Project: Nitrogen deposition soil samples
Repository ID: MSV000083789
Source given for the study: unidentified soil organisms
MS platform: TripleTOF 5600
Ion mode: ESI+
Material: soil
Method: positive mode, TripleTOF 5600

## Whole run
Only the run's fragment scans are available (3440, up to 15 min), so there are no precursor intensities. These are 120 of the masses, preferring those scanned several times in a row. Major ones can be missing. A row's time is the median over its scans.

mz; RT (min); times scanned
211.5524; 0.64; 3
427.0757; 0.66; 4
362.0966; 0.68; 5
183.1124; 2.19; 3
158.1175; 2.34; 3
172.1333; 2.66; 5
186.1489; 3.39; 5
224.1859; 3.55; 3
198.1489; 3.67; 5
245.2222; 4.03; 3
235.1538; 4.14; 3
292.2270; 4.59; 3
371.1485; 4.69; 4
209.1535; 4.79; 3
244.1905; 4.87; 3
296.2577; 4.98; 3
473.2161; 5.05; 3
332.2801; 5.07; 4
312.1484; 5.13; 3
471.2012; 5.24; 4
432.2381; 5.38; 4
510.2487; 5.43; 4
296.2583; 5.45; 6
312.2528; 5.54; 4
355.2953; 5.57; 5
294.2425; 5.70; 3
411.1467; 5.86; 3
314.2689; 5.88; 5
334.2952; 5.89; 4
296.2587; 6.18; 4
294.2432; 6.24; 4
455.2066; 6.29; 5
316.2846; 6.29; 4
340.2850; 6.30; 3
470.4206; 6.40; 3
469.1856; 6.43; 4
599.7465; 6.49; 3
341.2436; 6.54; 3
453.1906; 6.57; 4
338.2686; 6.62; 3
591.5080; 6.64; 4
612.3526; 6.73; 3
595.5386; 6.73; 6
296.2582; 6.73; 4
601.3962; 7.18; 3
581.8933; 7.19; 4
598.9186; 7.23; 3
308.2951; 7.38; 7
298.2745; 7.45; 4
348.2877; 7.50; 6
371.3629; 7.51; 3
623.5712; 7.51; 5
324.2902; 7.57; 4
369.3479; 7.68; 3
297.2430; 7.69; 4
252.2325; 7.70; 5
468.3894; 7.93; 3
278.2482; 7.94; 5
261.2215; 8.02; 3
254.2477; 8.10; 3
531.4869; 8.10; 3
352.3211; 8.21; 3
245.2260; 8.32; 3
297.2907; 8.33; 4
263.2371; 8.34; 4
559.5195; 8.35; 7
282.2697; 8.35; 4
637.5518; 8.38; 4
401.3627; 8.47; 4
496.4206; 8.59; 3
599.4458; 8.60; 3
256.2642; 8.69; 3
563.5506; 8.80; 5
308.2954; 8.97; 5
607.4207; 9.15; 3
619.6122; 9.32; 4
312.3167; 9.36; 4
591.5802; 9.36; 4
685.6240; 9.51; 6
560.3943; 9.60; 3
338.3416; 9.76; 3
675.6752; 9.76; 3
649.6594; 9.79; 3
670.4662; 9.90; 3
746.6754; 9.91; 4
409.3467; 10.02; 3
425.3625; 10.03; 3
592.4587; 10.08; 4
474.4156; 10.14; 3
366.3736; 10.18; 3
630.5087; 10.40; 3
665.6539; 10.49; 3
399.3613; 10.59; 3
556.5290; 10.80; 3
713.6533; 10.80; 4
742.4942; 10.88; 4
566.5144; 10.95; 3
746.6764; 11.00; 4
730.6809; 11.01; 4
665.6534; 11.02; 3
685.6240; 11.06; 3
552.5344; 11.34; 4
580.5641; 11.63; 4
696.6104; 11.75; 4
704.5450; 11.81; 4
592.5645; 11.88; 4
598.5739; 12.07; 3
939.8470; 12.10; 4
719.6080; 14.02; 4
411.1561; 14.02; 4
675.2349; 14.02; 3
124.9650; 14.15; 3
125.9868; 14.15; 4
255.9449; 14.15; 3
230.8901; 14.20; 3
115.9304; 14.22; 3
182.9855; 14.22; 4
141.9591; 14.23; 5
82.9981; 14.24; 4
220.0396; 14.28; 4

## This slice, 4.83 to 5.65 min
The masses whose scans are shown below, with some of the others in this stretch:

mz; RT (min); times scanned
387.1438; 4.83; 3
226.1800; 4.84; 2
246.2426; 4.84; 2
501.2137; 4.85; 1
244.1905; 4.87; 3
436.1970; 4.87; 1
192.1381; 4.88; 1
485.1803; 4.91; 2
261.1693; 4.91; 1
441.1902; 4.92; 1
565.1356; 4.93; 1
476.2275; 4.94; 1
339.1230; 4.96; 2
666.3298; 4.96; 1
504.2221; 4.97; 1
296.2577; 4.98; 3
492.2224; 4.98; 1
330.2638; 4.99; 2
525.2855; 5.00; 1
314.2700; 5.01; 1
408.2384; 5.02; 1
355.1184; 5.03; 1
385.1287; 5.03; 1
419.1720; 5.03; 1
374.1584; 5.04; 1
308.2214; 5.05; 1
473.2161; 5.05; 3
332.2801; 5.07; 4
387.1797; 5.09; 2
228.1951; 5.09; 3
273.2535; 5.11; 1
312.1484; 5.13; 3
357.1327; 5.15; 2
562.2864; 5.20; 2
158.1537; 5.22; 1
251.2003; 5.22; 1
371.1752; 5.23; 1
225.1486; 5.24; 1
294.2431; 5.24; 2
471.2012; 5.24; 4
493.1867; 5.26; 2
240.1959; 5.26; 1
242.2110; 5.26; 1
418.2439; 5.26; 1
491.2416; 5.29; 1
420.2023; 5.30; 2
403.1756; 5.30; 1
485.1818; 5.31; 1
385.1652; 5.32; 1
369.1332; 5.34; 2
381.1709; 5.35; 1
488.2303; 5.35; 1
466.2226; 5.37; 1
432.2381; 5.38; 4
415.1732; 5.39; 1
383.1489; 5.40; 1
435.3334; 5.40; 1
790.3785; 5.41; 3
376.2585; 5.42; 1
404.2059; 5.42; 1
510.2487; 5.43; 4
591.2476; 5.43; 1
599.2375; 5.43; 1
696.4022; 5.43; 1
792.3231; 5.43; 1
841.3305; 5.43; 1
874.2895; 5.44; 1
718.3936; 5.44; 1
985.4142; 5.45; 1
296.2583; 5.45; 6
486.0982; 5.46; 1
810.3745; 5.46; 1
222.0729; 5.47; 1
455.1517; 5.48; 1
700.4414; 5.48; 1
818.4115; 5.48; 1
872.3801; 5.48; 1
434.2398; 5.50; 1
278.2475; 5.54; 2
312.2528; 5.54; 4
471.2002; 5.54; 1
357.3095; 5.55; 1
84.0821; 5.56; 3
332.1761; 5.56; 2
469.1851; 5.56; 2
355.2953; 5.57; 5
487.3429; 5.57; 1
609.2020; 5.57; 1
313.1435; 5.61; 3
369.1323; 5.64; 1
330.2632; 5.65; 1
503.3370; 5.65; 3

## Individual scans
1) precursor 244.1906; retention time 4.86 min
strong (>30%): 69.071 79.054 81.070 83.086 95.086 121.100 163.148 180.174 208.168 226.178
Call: Ion C13H26NO3+, likely [M+H]+ of C13H25NO3; structure open. Class: Fatty Acyls.
Peak formulas, by exact mass: m/z 226.178 C13H24NO2+ (H2O lost); m/z 180.174 C12H22N+ (CH2O2 + H2O lost); m/z 163.148 C12H19+; m/z 121.100 C9H13+; m/z 95.086 C7H11+ (C6H15NO3 lost); m/z 83.086 C6H11+ (C7H15NO3 lost); m/z 81.070 C6H9+ (C7H17NO3 lost); m/z 79.054 C6H7+; m/z 69.071 C5H9+ (C8H17NO3 lost)
Candidates for C13H25NO3 [M+H]+, with the chance of each: 0.21 13-amino-13-oxotridecanoic acid, NC(=O)CCCCCCCCCCCC(=O)O (in silico); 0.79 none of these

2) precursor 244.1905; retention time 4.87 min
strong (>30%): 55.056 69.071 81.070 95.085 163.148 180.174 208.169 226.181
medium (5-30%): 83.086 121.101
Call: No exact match. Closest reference: Brassylic acid, O=C(O)CCCCCCCCCCCC(=O)O ([M+H]+ 245.1747), shifted by -0.9840 (+HN -O). Likely C13H25NO3, observed as [M+H]+. Likely change: O replaced by NH (such as acid to amide). The formula is firmer than the structure.
Peak formulas, by exact mass: m/z 226.181 C13H24NO2+ (H2O lost); m/z 208.169 C13H22NO+ (2 H2O lost); m/z 180.174 C12H22N+ (CH2O2 + H2O lost); m/z 163.148 C12H19+; m/z 121.101 C9H13+; m/z 95.085 C7H11+ (C6H15NO3 lost); m/z 83.086 C6H11+ (C7H15NO3 lost); m/z 81.070 C6H9+ (C7H17NO3 lost); m/z 69.071 C5H9+ (C8H17NO3 lost)

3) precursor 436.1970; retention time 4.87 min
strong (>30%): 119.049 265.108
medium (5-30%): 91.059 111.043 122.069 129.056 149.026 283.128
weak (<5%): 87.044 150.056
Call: Ion C22H30NO8+, likely [M+NH4]+ of C22H26O8; structure open. Class: Benzene and substituted derivatives.
Peak formulas, by exact mass: m/z 265.108 C14H17O5+ (C8H13NO3 lost); m/z 150.056 C8H8NO2+; m/z 129.056 C6H9O3+; m/z 119.049 C8H7O+; m/z 111.043 C6H7O2+; m/z 87.044 C4H7O2+

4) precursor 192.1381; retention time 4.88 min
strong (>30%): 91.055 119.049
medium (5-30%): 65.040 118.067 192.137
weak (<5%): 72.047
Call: The ion is C12H18NO+. Class: Benzene and substituted derivatives.
Peak formulas, by exact mass: m/z 192.137 C12H18NO+ (precursor); m/z 119.049 C8H7O+ (C4H11N lost); m/z 118.067 C8H8N+ (C4H10O lost); m/z 91.055 C7H7+ (C5H11NO lost)

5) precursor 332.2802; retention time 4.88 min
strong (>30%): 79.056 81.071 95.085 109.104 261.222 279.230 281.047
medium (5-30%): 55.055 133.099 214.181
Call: Tentative composition C18H38NO4+.
Peak formulas, by exact mass: m/z 279.230 C18H31O2+ (2 H2O + NH3 lost); m/z 261.222 C18H29O+; m/z 214.181 C12H24NO2+ (C6H14O2 lost); m/z 95.085 C7H11+; m/z 81.071 C6H9+; m/z 79.056 C6H7+; m/z 55.055 C4H7+

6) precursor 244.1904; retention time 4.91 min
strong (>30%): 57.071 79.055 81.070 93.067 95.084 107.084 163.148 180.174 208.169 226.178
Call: Ion C13H26NO3+, likely [M+H]+ of C13H25NO3; structure open. Class: Fatty Acyls.
Peak formulas, by exact mass: m/z 208.169 C13H22NO+ (2 H2O lost); m/z 180.174 C12H22N+ (CH2O2 + H2O lost); m/z 163.148 C12H19+; m/z 107.084 C8H11+; m/z 95.084 C7H11+ (C6H15NO3 lost); m/z 81.070 C6H9+ (C7H17NO3 lost); m/z 79.055 C6H7+; m/z 57.071 C4H9+ (C9H17NO3 lost)
Candidates for C13H25NO3 [M+H]+, with the chance of each: 0.21 13-amino-13-oxotridecanoic acid, NC(=O)CCCCCCCCCCCC(=O)O (in silico); 0.79 none of these

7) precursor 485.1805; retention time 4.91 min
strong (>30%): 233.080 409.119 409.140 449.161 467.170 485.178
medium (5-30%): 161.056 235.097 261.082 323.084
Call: Losses from the precursor: H2O to 467.170, 2 H2O to 449.161. No formula scored well. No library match.

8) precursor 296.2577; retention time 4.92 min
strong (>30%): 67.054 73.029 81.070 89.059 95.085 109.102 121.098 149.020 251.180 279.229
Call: Tentative composition C18H34NO2+.

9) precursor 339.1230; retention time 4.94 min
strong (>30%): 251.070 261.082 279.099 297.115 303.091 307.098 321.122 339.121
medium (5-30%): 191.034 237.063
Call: The ion is C20H19O5+.

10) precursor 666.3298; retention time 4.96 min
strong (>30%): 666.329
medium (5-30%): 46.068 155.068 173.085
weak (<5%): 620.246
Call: Tentative composition C38H44N5O6+.

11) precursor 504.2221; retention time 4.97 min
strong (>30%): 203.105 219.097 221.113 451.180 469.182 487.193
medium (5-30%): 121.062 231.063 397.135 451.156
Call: Tentative composition C26H34NO9+.
Peak formulas, by exact mass: m/z 487.193 C26H31O9+ (NH3 lost); m/z 469.182 C26H29O8+ (H2O + NH3 lost); m/z 203.105 C13H15O2+

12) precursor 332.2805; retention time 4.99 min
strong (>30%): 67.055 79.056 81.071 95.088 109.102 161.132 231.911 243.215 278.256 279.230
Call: Tentative composition C18H38NO4+. Class: Fatty Acyls.
Peak formulas, by exact mass: m/z 279.230 C18H31O2+ (2 H2O + NH3 lost); m/z 161.132 C12H17+; m/z 109.102 C8H13+; m/z 81.071 C6H9+; m/z 79.056 C6H7+; m/z 67.055 C5H7+

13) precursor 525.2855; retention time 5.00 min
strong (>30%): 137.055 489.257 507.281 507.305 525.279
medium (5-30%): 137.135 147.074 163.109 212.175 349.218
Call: No formula scored well. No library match.

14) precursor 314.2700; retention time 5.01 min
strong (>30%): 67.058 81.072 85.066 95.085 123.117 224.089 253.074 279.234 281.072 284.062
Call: Tentative composition C18H36NO3+. Some main peaks are unassigned, so the spectrum may be mixed.

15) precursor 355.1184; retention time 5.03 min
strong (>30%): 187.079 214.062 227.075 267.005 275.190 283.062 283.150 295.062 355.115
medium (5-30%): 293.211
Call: No formula scored well. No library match.

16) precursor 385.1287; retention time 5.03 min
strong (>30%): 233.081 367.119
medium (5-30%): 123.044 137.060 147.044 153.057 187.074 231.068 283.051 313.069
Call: Tentative composition C21H21O7+.
Peak formulas, by exact mass: m/z 367.119 C21H19O6+ (H2O lost); m/z 313.069 C17H13O6+ (C4H8O lost); m/z 233.081 C13H13O4+ (C8H8O3 lost); m/z 147.044 C9H7O2+; m/z 137.060 C8H9O2+; m/z 123.044 C7H7O2+

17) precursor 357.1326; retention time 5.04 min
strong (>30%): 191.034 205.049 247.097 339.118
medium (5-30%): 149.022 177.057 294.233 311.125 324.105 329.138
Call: Tentative composition C20H21O6+.
Peak formulas, by exact mass: m/z 329.138 C19H21O5+ (CO lost); m/z 311.125 C19H19O4+ (CH2O2 lost); m/z 247.097 C14H15O4+ (C6H6O2 lost); m/z 205.049 C11H9O4+ (C9H12O2 lost); m/z 191.034 C10H7O4+ (C10H14O2 lost)

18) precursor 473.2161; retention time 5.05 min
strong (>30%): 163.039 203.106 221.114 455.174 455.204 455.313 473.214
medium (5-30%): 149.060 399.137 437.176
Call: Losses from the precursor: H2O to 455.204. No formula scored well. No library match.

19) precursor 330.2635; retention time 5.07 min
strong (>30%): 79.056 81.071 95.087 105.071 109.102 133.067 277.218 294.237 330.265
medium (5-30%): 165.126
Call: Tentative composition C18H36NO4+.

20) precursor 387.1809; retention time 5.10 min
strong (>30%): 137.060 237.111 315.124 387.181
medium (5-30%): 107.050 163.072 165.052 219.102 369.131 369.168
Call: Ion C22H27O6+, likely [M+H]+ of C22H26O6; structure open.
Peak formulas, by exact mass: m/z 387.181 C22H27O6+ (precursor); m/z 369.168 C22H25O5+ (H2O lost); m/z 315.124 C18H19O5+ (C4H8O lost); m/z 237.111 C13H17O4+ (C9H10O2 lost); m/z 219.102 C13H15O3+ (C9H12O3 lost); m/z 137.060 C8H9O2+; m/z 107.050 C7H7O+

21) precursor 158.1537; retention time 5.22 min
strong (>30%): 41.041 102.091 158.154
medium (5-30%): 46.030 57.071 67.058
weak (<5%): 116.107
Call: Ion C9H20NO+, likely [M+H]+ of C9H19NO; structure open. Class: Carboxylic acids and derivatives.
Peak formulas, by exact mass: m/z 158.154 C9H20NO+ (precursor); m/z 102.091 C5H12NO+ (C4H8 lost); m/z 57.071 C4H9+ (C5H11NO lost)

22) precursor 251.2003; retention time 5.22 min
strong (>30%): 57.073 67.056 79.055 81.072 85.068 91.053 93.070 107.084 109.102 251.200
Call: The ion is C16H27O2+.
Peak formulas, by exact mass: m/z 251.200 C16H27O2+ (precursor); m/z 109.102 C8H13+ (C8H14O2 lost); m/z 107.084 C8H11+ (C8H16O2 lost); m/z 93.070 C7H9+ (C9H18O2 lost); m/z 91.053 C7H7+ (C9H20O2 lost); m/z 79.055 C6H7+ (C10H20O2 lost); m/z 67.056 C5H7+ (C11H20O2 lost)

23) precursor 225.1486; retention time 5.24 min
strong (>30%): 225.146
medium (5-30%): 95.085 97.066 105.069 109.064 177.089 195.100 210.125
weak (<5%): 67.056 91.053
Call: Ion C13H21O3+, likely [M+H]+ of C13H20O3; structure open.
Peak formulas, by exact mass: m/z 225.146 C13H21O3+ (precursor); m/z 195.100 C11H15O3+ (C2H6 lost); m/z 109.064 C7H9O+ (C6H12O2 lost); m/z 105.069 C8H9+ (C5H12O3 lost); m/z 97.066 C6H9O+ (C7H12O2 lost); m/z 95.085 C7H11+ (C6H10O3 lost); m/z 67.056 C5H7+ (C8H14O3 lost)

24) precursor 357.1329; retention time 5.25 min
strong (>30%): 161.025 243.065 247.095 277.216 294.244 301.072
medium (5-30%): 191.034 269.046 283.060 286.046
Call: Ion C20H21O6+, likely [M+H]+ of C20H20O6; structure open.
Peak formulas, by exact mass: m/z 301.072 C16H13O6+ (C4H8 lost); m/z 283.060 C16H11O5+ (C4H10O lost); m/z 269.046 C15H9O5+ (C5H12O lost); m/z 247.095 C14H15O4+ (C6H6O2 lost); m/z 243.065 C14H11O4+ (C6H10O2 lost); m/z 191.034 C10H7O4+ (C10H14O2 lost); m/z 161.025 C9H5O3+ (C11H16O3 lost)
Candidates for C20H20O6 [M+H]+, with the chance of each: 0.13 Licofuranone, COc1c(CC=C(C)C)c(O)cc(O)c1C1Oc2cc(O)ccc2C1=O; 0.87 none of these

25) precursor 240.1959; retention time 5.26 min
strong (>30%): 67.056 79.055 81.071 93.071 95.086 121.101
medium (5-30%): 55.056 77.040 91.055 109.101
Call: The ion is C14H26NO2+.
Peak formulas, by exact mass: m/z 121.101 C9H13+ (C5H13NO2 lost); m/z 109.101 C8H13+ (C6H13NO2 lost); m/z 95.086 C7H11+ (C7H15NO2 lost); m/z 93.071 C7H9+ (C7H17NO2 lost); m/z 91.055 C7H7+; m/z 81.071 C6H9+ (C8H17NO2 lost); m/z 79.055 C6H7+ (C8H19NO2 lost)

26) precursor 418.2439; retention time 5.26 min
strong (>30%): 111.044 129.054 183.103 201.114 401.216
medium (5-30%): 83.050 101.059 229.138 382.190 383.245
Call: The ion is C20H36NO8+.
Peak formulas, by exact mass: m/z 401.216 C20H33O8+ (NH3 lost); m/z 201.114 C10H17O4+; m/z 183.103 C10H15O3+; m/z 129.054 C6H9O3+; m/z 111.044 C6H7O2+; m/z 101.059 C5H9O2+; m/z 83.050 C5H7O+

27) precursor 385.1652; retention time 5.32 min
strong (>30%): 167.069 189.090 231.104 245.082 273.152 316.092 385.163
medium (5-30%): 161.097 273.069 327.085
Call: Tentative composition C22H25O6+.
Peak formulas, by exact mass: m/z 385.163 C22H25O6+ (precursor); m/z 327.085 C18H15O6+ (C4H10 lost); m/z 245.082 C14H13O4+ (C8H12O2 lost); m/z 231.104 C14H15O3+ (C8H10O3 lost); m/z 189.090 C12H13O2+ (C10H12O4 lost); m/z 167.069 C9H11O3+; m/z 161.097 C11H13O+

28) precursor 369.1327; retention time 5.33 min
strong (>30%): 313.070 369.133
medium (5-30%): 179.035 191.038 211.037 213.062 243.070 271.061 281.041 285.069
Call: Ion C21H21O6+, likely [M+H]+ of C21H20O6; structure open.
Peak formulas, by exact mass: m/z 369.133 C21H21O6+ (precursor); m/z 313.070 C17H13O6+ (C4H8 lost); m/z 271.061 C15H11O5+ (C6H10O lost); m/z 211.037 C13H7O3+ (C8H14O3 lost); m/z 179.035 C9H7O4+ (C12H14O2 lost)
Candidates for C21H20O6 [M+H]+, with the chance of each: 0.29 Glycycoumarin, COc1c(CC=C(C)C)c(O)cc2oc(=O)c(-c3ccc(O)cc3O)cc12; 0.08 Glicoricone, COc1c(CC=C(C)C)c(O)cc(O)c1-c1coc2cc(O)ccc2c1=O; 0.06 7-O-Methylluteone, COc1cc2occ(-c3ccc(O)cc3O)c(=O)c2c(O)c1CC=C(C)C; 0.05 COc1cc(O)c(CC=C(C)C)c(O)c1-c1coc2cc(O)ccc2c1=O (in silico); 0.04 COc1cc(-c2coc3c(CC=C(C)C)c(O)ccc3c2=O)c(O)cc1O (in silico); 0.48 none of these

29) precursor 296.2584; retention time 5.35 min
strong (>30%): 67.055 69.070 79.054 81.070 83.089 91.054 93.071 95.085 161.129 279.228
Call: The ion is C18H34NO2+.
Peak formulas, by exact mass: m/z 95.085 C7H11+; m/z 93.071 C7H9+; m/z 91.054 C7H7+; m/z 81.070 C6H9+; m/z 79.054 C6H7+; m/z 69.070 C5H9+; m/z 67.055 C5H7+

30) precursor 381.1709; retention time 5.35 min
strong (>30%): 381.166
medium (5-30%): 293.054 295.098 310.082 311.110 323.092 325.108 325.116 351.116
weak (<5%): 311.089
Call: Losses from the precursor: C4H8 to 325.108. No formula scored well. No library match.

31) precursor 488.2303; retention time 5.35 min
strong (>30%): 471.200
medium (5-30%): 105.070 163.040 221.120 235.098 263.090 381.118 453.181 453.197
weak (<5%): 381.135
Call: Tentative composition C26H34NO8+.
Peak formulas, by exact mass: m/z 471.200 C26H31O8+ (NH3 lost); m/z 263.090 C14H15O5+; m/z 235.098 C13H15O4+; m/z 163.040 C9H7O3+; m/z 105.070 C8H9+

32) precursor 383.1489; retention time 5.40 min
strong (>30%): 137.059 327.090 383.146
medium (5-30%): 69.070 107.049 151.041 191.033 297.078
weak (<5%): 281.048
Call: Ion C22H23O6+, likely [M+H]+ of C22H22O6; structure open.
Peak formulas, by exact mass: m/z 383.146 C22H23O6+ (precursor); m/z 297.078 C17H13O5+ (C5H10O lost); m/z 191.033 C10H7O4+ (C12H16O2 lost); m/z 137.059 C8H9O2+; m/z 107.049 C7H7O+; m/z 69.070 C5H9+

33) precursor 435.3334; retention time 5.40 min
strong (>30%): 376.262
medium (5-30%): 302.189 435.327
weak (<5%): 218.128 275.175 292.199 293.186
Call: Losses from the precursor: C3H9N to 376.262. Formula candidates: C24H43N4O3+, score 0.41. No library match.

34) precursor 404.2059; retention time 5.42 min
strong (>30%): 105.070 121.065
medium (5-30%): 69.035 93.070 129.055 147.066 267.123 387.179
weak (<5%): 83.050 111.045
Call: The ion is C22H30NO6+.
Peak formulas, by exact mass: m/z 387.179 C22H27O6+ (NH3 lost); m/z 267.123 C14H19O5+ (C8H11NO lost); m/z 147.066 C6H11O4+; m/z 129.055 C6H9O3+; m/z 121.065 C8H9O+; m/z 111.045 C6H7O2+; m/z 105.070 C8H9+; m/z 93.070 C7H9+; m/z 69.035 C4H5O+

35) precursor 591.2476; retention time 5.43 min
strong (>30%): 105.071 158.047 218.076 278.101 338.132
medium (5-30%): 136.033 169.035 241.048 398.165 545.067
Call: Low-mass fragments fit 105.071 C8H9+. No formula scored well. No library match.

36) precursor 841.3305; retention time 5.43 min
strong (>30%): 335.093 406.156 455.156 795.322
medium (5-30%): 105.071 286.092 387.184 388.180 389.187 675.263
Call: Losses from the precursor: CH2O2 to 795.322. Low-mass fragments fit 105.071 C8H9+. No formula scored well. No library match.

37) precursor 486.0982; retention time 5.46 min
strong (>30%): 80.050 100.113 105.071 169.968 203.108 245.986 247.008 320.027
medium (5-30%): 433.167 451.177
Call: Low-mass fragments fit 105.071 C8H9+, 100.113 C6H14N+, 80.050 C5H6N+. No formula scored well. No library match.

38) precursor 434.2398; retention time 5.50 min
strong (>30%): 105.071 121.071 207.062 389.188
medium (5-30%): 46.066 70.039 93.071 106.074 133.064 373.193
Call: Low-mass fragments fit 105.071 C8H9+, 93.071 C7H9+, 70.039 C2H4N3+, 46.066 C2H8N+. No formula scored well. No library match.

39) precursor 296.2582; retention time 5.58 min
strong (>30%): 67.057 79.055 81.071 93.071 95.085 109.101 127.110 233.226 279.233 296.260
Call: The ion is C18H34NO2+.
Peak formulas, by exact mass: m/z 296.260 C18H34NO2+ (precursor); m/z 279.233 C18H31O2+ (NH3 lost); m/z 233.226 C17H29+ (CH5NO2 lost); m/z 127.110 C8H15O+ (C10H19NO lost); m/z 109.101 C8H13+ (C10H21NO2 lost); m/z 95.085 C7H11+; m/z 93.071 C7H9+; m/z 81.071 C6H9+; m/z 79.055 C6H7+

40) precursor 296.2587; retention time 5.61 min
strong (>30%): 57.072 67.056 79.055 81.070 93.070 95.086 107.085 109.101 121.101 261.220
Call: Tentative composition C18H34NO2+.
Peak formulas, by exact mass: m/z 261.220 C18H29O+ (H2O + NH3 lost); m/z 121.101 C9H13+ (C9H21NO2 lost); m/z 109.101 C8H13+ (C10H21NO2 lost); m/z 107.085 C8H11+ (C10H23NO2 lost); m/z 95.086 C7H11+; m/z 93.070 C7H9+; m/z 81.070 C6H9+; m/z 79.055 C6H7+

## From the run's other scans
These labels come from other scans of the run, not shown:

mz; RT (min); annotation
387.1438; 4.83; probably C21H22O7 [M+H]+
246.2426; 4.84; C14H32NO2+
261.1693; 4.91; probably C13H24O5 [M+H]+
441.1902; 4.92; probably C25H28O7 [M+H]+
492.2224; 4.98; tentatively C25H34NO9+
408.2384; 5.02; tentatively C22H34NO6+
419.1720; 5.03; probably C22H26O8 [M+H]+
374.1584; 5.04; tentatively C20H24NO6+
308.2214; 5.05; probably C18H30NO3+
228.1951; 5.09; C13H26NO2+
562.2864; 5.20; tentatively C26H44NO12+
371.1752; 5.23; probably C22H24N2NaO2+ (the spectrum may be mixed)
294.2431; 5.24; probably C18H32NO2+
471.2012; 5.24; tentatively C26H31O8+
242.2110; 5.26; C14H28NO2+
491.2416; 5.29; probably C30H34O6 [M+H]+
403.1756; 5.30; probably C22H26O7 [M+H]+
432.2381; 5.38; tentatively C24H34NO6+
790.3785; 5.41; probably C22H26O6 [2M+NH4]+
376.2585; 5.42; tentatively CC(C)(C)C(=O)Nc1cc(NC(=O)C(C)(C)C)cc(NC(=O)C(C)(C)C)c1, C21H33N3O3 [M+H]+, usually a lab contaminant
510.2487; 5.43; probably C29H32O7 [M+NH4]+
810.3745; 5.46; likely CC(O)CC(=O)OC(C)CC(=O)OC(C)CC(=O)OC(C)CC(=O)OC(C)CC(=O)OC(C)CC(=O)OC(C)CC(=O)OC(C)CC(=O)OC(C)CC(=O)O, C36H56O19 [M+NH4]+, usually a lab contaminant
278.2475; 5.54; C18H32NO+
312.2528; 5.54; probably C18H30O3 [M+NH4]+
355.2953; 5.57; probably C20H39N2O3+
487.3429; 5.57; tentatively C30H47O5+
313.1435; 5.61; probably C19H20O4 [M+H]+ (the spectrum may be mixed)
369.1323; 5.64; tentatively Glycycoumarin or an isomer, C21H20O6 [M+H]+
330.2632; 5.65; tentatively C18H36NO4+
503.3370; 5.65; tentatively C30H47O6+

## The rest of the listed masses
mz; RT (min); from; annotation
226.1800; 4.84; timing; probably [M+H-H2O]+ of the molecule that gives 244.1905 (C13H25NO3)
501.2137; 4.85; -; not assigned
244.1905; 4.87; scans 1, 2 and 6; probably C13H25NO3 [M+H]+
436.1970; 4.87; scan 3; probably C22H26O8 [M+NH4]+
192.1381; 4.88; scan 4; C12H18NO+
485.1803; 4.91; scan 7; not assigned
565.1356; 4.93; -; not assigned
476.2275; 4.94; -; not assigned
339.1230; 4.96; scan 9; probably C20H19O5+
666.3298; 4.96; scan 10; tentatively C38H44N5O6+
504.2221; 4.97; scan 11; tentatively C26H34NO9+
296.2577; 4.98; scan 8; tentatively C18H34NO2+
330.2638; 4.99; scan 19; tentatively C18H36NO4+
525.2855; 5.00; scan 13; not assigned
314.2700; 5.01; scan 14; tentatively C18H36NO3+ (the spectrum may be mixed)
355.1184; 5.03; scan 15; not assigned
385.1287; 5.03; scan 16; tentatively C21H21O7+
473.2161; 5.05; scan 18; not assigned
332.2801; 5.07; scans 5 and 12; tentatively C18H38NO4+
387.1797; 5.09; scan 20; probably C22H26O6 [M+H]+
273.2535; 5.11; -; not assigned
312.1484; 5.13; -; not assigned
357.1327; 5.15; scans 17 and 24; probably C20H20O6 [M+H]+
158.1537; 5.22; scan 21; probably C9H19NO [M+H]+
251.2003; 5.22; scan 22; C16H27O2+
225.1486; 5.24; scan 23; probably C13H20O3 [M+H]+
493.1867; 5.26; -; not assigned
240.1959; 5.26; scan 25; C14H26NO2+
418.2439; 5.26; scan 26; C20H36NO8+
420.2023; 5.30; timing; probably [M+NH4]+ of the molecule that gives 403.1756 (C22H26O7)
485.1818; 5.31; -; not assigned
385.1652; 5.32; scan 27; tentatively C22H25O6+
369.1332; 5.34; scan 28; probably C21H20O6 [M+H]+
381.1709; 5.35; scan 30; not assigned
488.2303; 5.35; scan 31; tentatively C26H34NO8+
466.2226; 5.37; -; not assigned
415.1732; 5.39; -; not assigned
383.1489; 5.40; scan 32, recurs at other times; probably C22H22O6 [M+H]+ (perhaps background, or a peak's tail)
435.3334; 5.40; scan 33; not assigned
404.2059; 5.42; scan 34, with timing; probably [M+NH4]+ of the molecule that gives 790.3785 (C22H26O6)
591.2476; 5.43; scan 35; not assigned
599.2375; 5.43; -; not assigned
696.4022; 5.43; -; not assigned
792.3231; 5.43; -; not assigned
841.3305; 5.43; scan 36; not assigned
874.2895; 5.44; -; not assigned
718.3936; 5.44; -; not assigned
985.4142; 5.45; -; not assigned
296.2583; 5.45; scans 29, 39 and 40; C18H34NO2+
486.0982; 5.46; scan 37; not assigned
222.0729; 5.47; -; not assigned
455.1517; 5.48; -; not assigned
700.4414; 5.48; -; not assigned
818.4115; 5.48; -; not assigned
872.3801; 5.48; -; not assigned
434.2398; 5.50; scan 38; not assigned
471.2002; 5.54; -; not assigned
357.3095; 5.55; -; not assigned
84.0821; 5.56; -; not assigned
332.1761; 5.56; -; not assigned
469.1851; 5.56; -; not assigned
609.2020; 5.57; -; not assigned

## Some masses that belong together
- At 4.87 min, 2 masses probably come from one molecule, C13H25NO3: 244.1905 [M+H]+ and 226.1800 [M+H-H2O]+.
- At 5.30 min, 2 masses probably come from one molecule, C22H26O7: 403.1756 [M+H]+ and 420.2023 [M+NH4]+.
- At 5.41 min, 2 masses probably come from one molecule, C22H26O6: 790.3785 [2M+NH4]+ and 404.2059 [M+NH4]+.